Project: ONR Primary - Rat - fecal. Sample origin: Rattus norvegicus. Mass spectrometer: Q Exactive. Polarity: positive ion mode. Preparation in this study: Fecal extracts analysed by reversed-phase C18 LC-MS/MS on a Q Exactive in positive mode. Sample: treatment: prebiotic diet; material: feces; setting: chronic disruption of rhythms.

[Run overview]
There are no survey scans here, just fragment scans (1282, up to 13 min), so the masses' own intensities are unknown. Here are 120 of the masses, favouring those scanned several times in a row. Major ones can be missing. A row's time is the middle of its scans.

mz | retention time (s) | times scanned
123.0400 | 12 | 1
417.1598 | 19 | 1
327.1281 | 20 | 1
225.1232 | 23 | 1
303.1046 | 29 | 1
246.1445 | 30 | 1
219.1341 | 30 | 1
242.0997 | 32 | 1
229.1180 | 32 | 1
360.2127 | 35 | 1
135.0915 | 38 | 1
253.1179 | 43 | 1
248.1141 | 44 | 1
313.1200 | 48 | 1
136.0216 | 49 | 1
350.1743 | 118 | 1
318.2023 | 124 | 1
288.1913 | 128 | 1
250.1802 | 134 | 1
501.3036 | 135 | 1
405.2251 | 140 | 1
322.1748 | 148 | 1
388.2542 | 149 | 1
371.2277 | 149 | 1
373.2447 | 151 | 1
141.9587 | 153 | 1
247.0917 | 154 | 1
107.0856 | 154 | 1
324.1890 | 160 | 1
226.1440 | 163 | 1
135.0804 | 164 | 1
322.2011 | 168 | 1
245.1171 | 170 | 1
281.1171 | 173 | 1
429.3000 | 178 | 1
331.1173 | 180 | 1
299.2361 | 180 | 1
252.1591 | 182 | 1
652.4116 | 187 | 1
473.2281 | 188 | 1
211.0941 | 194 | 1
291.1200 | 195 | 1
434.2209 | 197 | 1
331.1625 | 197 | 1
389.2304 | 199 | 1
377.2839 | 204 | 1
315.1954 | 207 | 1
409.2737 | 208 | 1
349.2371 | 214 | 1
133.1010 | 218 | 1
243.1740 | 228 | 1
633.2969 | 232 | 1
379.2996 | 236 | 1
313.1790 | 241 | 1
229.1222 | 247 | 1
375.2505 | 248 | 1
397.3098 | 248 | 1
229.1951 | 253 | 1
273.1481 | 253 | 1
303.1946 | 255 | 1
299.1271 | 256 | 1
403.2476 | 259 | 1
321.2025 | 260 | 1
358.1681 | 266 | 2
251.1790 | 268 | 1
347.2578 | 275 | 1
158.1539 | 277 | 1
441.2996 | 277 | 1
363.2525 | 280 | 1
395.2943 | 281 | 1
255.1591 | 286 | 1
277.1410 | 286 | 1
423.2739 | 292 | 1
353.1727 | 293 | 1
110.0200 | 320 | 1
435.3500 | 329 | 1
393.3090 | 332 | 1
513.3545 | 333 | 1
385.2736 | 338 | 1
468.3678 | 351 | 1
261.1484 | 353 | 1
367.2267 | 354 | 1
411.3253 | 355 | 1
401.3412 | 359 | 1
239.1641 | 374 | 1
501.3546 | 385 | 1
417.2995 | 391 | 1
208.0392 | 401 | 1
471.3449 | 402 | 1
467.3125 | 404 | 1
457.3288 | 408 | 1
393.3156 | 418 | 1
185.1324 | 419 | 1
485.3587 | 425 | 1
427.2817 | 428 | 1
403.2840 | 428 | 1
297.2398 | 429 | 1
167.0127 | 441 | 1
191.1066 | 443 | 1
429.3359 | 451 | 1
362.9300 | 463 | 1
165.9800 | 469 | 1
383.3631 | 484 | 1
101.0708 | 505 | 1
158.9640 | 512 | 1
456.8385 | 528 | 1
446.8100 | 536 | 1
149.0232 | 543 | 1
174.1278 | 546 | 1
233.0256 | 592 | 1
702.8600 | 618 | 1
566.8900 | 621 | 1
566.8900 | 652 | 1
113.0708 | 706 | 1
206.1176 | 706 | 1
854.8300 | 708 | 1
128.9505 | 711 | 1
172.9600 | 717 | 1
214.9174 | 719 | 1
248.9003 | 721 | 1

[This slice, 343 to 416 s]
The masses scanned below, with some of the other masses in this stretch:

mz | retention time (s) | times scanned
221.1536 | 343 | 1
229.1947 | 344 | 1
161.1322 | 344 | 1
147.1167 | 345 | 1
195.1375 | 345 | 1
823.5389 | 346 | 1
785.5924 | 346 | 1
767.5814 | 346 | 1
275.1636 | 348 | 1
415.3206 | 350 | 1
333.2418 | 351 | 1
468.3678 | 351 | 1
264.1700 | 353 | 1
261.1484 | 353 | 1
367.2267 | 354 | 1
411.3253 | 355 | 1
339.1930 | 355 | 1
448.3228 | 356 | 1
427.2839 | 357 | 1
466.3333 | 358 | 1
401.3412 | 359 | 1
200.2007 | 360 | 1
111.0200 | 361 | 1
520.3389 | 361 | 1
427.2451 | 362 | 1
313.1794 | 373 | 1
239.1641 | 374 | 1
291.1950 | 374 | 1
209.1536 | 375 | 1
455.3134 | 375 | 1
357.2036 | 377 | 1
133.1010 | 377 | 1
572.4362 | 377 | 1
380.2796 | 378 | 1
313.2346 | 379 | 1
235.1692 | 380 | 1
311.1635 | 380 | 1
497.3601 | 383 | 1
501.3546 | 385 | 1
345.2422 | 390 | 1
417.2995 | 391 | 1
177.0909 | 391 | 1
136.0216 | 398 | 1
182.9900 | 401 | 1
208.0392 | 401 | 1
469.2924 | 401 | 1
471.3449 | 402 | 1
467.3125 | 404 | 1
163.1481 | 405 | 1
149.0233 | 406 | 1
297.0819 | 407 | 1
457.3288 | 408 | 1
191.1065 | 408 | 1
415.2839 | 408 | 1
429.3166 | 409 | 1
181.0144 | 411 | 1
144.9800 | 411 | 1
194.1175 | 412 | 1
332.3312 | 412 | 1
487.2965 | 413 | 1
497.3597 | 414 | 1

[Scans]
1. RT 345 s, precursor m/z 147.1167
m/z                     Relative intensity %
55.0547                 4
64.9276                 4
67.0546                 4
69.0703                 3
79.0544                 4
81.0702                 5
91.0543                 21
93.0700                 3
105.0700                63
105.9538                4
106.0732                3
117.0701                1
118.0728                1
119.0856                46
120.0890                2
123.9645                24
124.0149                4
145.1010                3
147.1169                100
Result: Assigned product ions: 119.0856 C9H11+, 105.0700 C8H9+, 91.0543 C7H7+, 81.0702 C6H9+, 67.0546 C5H7+, 55.0547 C4H7+. The ion is C11H15+. Estimated probability 1.00.

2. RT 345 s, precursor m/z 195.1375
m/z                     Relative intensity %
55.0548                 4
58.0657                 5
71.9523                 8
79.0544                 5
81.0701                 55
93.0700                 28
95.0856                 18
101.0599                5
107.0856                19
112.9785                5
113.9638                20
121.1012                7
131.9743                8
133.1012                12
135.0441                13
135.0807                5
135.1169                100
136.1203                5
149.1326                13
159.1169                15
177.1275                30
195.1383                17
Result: The ion is C12H19O2+. Estimated probability 1.00. Class: Lactones.

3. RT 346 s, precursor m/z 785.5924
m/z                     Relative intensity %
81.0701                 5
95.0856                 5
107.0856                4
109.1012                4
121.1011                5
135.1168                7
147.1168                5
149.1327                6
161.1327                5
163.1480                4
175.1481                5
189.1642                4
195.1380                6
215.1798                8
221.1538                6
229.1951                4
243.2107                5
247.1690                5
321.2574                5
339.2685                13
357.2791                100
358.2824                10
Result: Assigned ions: 357.2791 C24H37O2+, 339.2685 C24H35O+, 221.1538 C14H21O2+, 215.1798 C16H23+, 195.1380 C12H19O2+, 135.1168 C10H15+. The ion is C48H81O8+. Estimated probability 1.00. Class: Steroids and steroid derivatives.

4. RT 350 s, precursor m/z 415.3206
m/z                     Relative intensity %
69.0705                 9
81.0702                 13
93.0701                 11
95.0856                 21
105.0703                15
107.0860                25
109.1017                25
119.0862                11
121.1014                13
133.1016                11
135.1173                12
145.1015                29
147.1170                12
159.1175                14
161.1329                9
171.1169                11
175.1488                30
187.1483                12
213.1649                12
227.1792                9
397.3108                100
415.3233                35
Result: Fragment formulas: 397.3108 C27H41O2+, 175.1488 C13H19+, 145.1015 C11H13+. The ion is C27H43O3+. Estimated probability 1.00. Class: Steroids and steroid derivatives.

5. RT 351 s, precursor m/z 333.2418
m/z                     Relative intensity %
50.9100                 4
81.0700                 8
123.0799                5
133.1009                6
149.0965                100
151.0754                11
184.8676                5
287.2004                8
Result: The ion is C21H33O3+. Estimated probability 0.98.

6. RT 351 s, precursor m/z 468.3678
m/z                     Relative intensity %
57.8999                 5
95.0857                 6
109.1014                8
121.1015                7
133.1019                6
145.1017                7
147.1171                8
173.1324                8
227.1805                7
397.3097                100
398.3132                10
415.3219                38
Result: Fragment formulas: 415.3219 C27H43O3+, 397.3097 C27H41O2+. Formula C27H46O5, ion [M+NH4]+. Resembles trihydroxycholestanoic acid (C12CC(O)CCC1(C)C1CC(O)C3(C)C(C(C)CCCC(C)C(=O)O)CCC3C1C(O)C2) but not peak for peak; possibly an isomer. Ambiguous: CCC1C(O)C2C(CC(O)C3(C)C(C(C)CC(C)C(=O)O)CCC23)C2(C)CCC(O)CC12 fits too. Compound class: Lipids and lipid-like molecules > Steroids and steroid derivatives.

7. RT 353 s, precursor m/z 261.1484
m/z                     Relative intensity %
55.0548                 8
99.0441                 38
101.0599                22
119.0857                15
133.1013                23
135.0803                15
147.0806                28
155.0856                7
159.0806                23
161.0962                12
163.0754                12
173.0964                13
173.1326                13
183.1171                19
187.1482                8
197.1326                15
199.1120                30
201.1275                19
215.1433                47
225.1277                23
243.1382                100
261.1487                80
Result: Peaks explained: 243.1382 C16H19O2+, 215.1433 C15H19O+, 199.1120 C14H15O+, 99.0441 C5H7O2+. Ion C16H21O3+, likely [M+H]+ of C16H20O3; structure open. Estimated probability 0.81.
Possible structures (probability): CC(O)C=CC1C=CC(=O)C1=CCCCCCC(=O)O as [M+H-H2O]+ 0.05 | CC=CCC1C=CC(=O)C1=CCC1CCCC(=O)O1 as [M+H]+ 0.05 | other 0.90

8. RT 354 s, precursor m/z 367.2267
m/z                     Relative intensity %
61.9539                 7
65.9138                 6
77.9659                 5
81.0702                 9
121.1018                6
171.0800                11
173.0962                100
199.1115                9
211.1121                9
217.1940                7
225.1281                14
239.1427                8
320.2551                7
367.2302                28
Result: The ion is C24H31O3+. Estimated probability 1.00. Class: Steroids and steroid derivatives.

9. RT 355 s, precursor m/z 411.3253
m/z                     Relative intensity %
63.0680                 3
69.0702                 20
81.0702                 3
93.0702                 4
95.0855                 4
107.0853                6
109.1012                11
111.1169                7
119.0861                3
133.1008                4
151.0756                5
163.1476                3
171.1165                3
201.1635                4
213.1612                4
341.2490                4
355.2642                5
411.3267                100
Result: Fragment formulas: 109.1012 C8H13+, 69.0702 C5H9+. Ion formula probably C28H43O2+. Estimated probability 0.85.

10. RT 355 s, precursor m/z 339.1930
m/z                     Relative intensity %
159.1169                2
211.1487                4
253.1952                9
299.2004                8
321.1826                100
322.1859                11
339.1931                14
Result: Assigned ions: 321.1826 C20H26NaO2+, 299.2004 C20H27O2+, 253.1952 C19H25+. Ion C20H28NaO3+, likely [M+Na]+ of C20H28O3; structure open. Estimated probability 0.92.
Possible structures for C20H28O3 [M+Na]+ (probability): CC(C)(O)c1ccc2c(c1)CCC1C(C)(C(=O)O)CCCC21C 0.47 | CC(C)c1ccc2c(c1)C(O)CC1C(C)(C(=O)O)CCCC21C 0.10 | other 0.43

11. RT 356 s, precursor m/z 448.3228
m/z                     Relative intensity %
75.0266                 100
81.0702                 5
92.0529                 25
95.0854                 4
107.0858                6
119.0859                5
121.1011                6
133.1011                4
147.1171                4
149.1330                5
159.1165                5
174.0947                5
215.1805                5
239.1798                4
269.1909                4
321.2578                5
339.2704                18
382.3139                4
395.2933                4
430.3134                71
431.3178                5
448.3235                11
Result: Assigned ions: 430.3134 C27H44NOS+, 339.2704 C21H39OS+, 121.1011 C9H13+, 107.0858 C8H11+, 92.0529 C3H10NS+, 75.0266 C3H7S+. Ion formula probably C27H46NO2S+. Estimated probability 0.84.

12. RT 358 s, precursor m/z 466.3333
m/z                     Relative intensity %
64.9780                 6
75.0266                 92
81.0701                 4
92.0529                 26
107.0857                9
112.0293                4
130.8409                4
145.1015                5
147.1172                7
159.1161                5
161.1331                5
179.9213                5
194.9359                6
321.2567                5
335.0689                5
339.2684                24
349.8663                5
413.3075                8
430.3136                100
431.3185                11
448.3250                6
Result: Losses from the precursor: 2 H2O to 430.3136. Tentatively CSCCNC(=O)CCC(C)C1CCC2C3CCC4CC(O)CCC4(C)C3CC(O)C12C or a related isomer (C27H47NO3S, [M+H]+). Estimated probability 0.52. Class: Steroids and steroid derivatives.
Possible structures for C27H47NO3S [M+H]+ (probability): CSCCNC(=O)CCC(C)C1CCC2C3CCC4CC(O)CCC4(C)C3CC(O)C12C 0.29 | CSCCNC(=O)CCC(C)C1CCC2C3C(O)CC4CC(O)CCC4(C)C3CCC12C 0.19 | other 0.52

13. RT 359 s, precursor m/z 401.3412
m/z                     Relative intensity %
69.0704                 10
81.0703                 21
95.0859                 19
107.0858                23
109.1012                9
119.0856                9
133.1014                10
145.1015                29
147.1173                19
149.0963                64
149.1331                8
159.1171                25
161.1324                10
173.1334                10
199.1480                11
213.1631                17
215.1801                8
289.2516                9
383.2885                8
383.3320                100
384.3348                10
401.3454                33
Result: The ion is C27H45O2+. Estimated probability 0.99. Class: Steroids and steroid derivatives.

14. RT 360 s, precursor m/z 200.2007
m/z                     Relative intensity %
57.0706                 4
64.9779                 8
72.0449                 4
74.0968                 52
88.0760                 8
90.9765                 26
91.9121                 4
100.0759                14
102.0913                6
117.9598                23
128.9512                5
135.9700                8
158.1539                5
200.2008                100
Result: Ion C12H26NO+, likely [M+H]+ of C12H25NO; structure open. Estimated probability 0.96.
Possible structures for C12H25NO [M+H]+ (probability): N,N-diethyloctanamide, CCCCCCCC(=O)N(CC)CC 0.34 | N-methyl-N-propyloctanamide, CCCCCCCC(=O)N(C)CCC 0.08 | Dodecanamide, CCCCCCCCCCCC(N)=O 0.03 | other 0.55

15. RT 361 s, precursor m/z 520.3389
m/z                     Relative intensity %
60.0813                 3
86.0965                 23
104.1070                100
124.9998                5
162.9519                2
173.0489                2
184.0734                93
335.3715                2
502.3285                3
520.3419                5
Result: Fragments are those of a lysophosphatidylcholine. Mass fits LPC 18:2, C26H50NO7P, as [M+H]+.

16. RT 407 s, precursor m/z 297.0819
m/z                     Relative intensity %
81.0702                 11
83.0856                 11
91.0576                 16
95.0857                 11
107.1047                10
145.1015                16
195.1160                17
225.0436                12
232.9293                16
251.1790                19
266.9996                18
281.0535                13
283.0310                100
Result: Reads as iron adduct ion (FeC10H25O4S+). Estimated probability 0.68.

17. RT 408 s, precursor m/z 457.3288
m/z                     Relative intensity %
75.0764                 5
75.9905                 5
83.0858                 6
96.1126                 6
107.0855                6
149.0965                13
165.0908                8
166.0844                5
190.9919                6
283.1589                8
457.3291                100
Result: The ion is C27H46NaO4+. Another ion of the same compound would help confirm this.

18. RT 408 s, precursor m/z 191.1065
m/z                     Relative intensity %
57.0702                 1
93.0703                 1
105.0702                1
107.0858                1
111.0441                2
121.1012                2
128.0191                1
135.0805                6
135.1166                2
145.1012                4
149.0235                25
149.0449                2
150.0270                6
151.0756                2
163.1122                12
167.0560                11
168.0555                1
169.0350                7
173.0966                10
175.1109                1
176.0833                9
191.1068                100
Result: Losses from the precursor: H2O to 173.0966, CO to 163.1122, CH2O2 to 145.1012. Ion formula probably C12H15O2+. A better scan would help confirm this.

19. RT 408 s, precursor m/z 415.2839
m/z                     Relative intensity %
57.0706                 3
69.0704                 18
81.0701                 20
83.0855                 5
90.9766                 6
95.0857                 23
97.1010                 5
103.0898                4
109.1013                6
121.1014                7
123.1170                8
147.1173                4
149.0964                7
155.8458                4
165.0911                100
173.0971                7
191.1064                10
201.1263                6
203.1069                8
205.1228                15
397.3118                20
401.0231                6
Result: Peaks explained: 165.0911 C10H13O2+, 95.0857 C7H11+, 81.0701 C6H9+. [M+H]+ of C26H38O4; best candidate, uncertain: 11'-Carboxy-alpha-tocotrienol, CC(=CCCC1(C)CCc2c(C)c(O)c(C)c(C)c2O1)CCC=C(C)CCC(=O)O. Estimated probability 0.51. Class: Prenol lipids.
Possible structures for C26H38O4 [M+H]+ (probability): 11'-Carboxy-alpha-tocotrienol, CC(=CCCC1(C)CCc2c(C)c(O)c(C)c(C)c2O1)CCC=C(C)CCC(=O)O 0.51 | other 0.49

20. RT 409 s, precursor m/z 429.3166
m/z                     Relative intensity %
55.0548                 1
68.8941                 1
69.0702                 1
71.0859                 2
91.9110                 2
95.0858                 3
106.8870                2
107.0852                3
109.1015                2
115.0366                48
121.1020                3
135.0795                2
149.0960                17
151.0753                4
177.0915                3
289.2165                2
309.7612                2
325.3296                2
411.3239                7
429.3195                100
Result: Ion formula probably C22H46NaO6+. Estimated probability 0.74.

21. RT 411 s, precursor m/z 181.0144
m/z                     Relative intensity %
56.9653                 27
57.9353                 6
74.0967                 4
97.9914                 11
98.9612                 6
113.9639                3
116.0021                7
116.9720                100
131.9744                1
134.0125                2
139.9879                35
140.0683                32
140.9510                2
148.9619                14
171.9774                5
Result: Reads as inorganic or metal-containing ion. Estimated probability 0.80.

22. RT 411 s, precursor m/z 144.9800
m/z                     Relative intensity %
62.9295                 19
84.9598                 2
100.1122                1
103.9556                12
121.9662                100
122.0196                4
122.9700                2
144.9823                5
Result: Reads as inorganic or metal-containing ion. A better scan would help confirm this. Estimated probability 0.78.

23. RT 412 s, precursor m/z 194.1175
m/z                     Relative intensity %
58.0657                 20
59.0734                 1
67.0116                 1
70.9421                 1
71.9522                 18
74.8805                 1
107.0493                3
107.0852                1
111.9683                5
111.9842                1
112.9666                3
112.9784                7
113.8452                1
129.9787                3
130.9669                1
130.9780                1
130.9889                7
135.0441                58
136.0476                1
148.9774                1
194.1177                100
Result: Losses from the precursor: C3H9N to 135.0441. Ion C11H16NO2+, likely [M]+ of C11H16NO2; structure open. Estimated probability 0.81.
Possible structures for C11H16NO2 [M]+ (probability): (4-carboxyphenyl)methyl-trimethylazanium, C[N+](C)(C)Cc1ccc(C(=O)O)cc1 0.48 | (3-carboxyphenyl)methyl-trimethylazanium, C[N+](C)(C)Cc1cccc(C(=O)O)c1 0.03 | other 0.49

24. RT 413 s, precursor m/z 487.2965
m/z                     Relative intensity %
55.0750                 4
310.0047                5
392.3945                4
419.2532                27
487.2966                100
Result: Ion formula probably C26H44N2NaO3S+. Another ion of the same compound would help confirm this.

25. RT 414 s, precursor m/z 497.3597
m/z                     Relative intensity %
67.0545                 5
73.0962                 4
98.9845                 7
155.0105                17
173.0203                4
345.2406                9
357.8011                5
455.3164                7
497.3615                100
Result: Ion formula probably C30H50NaO4+. A better scan would help confirm this. Estimated probability 0.77.
Possible structures for C30H50O4 [M+Na]+ (probability): Bryodulcosigenin, CC(CCC(O)C(C)(C)O)C1CCC2(C)C3CC=C4C(CCC(O)C4(C)C)C3(C)C(=O)CC12C 0.28 | other 0.72

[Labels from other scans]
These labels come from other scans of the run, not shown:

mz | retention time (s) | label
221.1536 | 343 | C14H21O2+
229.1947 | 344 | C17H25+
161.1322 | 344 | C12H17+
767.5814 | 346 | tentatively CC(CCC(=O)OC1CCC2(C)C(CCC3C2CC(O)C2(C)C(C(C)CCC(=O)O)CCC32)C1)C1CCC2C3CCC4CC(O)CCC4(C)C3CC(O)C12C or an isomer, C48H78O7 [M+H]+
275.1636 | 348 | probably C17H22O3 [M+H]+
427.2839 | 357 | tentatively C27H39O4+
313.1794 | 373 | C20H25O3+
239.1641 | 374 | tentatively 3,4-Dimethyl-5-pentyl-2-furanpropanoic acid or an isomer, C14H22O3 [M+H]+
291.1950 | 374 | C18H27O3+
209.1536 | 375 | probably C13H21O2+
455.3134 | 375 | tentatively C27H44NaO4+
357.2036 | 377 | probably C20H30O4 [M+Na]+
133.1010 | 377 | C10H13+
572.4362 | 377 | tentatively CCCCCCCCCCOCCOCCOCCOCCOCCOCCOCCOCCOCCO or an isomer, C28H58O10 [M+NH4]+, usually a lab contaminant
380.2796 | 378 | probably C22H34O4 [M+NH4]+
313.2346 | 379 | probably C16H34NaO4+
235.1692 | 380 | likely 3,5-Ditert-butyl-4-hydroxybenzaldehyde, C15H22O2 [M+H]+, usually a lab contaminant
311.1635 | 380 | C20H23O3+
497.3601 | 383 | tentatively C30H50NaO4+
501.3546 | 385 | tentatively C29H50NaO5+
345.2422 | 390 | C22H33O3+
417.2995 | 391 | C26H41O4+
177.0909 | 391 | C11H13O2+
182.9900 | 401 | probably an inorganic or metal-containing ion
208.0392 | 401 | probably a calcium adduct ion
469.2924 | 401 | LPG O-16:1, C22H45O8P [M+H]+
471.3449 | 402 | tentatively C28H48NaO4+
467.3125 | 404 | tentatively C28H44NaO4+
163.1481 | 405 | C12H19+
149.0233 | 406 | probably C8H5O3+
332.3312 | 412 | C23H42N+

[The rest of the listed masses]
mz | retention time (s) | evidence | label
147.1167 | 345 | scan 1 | C11H15+
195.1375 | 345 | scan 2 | C12H19O2+
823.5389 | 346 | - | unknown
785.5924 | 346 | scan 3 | C48H81O8+
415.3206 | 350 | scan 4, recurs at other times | C27H43O3+ (perhaps background, or a peak's tail)
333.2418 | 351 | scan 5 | C21H33O3+
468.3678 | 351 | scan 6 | tentatively trihydroxycholestanoic acid or an isomer, C27H46O5 [M+NH4]+
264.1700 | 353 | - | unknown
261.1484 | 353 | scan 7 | probably C16H20O3 [M+H]+
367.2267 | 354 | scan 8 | C24H31O3+
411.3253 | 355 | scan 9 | tentatively C28H43O2+
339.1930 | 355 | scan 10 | probably C20H28O3 [M+Na]+
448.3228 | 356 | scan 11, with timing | probably [M+H-H2O]+ of the molecule that gives 466.3333 (C27H47NO3S)
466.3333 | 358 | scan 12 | tentatively CSCCNC(=O)CCC(C)C1CCC2C3CCC4CC(O)CCC4(C)C3CC(O)C12C or an isomer, C27H47NO3S [M+H]+
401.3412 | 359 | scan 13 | C27H45O2+
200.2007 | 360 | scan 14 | probably C12H25NO [M+H]+
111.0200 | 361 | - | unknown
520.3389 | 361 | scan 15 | LPC 18:2, C26H50NO7P [M+H]+
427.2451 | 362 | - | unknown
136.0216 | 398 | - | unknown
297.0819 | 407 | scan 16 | probably an iron adduct ion
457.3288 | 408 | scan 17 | probably C27H46NaO4+
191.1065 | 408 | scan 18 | tentatively C12H15O2+
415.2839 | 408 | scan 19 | tentatively 11'-Carboxy-alpha-tocotrienol, C26H38O4 [M+H]+
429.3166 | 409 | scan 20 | tentatively C22H46NaO6+
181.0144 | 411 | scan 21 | probably an inorganic or metal-containing ion
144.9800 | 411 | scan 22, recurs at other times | probably an inorganic or metal-containing ion (perhaps background, or a peak's tail)
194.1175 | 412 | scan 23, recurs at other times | probably C11H16NO2 [M]+ (perhaps background, or a peak's tail)
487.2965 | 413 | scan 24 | tentatively C26H44N2NaO3S+
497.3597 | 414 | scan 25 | tentatively C30H50NaO4+

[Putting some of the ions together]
- At 358 s, 2 masses probably come from one molecule, tentatively CSCCNC(=O)CCC(C)C1CCC2C3CCC4CC(O)CCC4(C)C3CC(O)C12C or an isomer (C27H47NO3S): 466.3333 [M+H]+ and 448.3228 [M+H-H2O]+.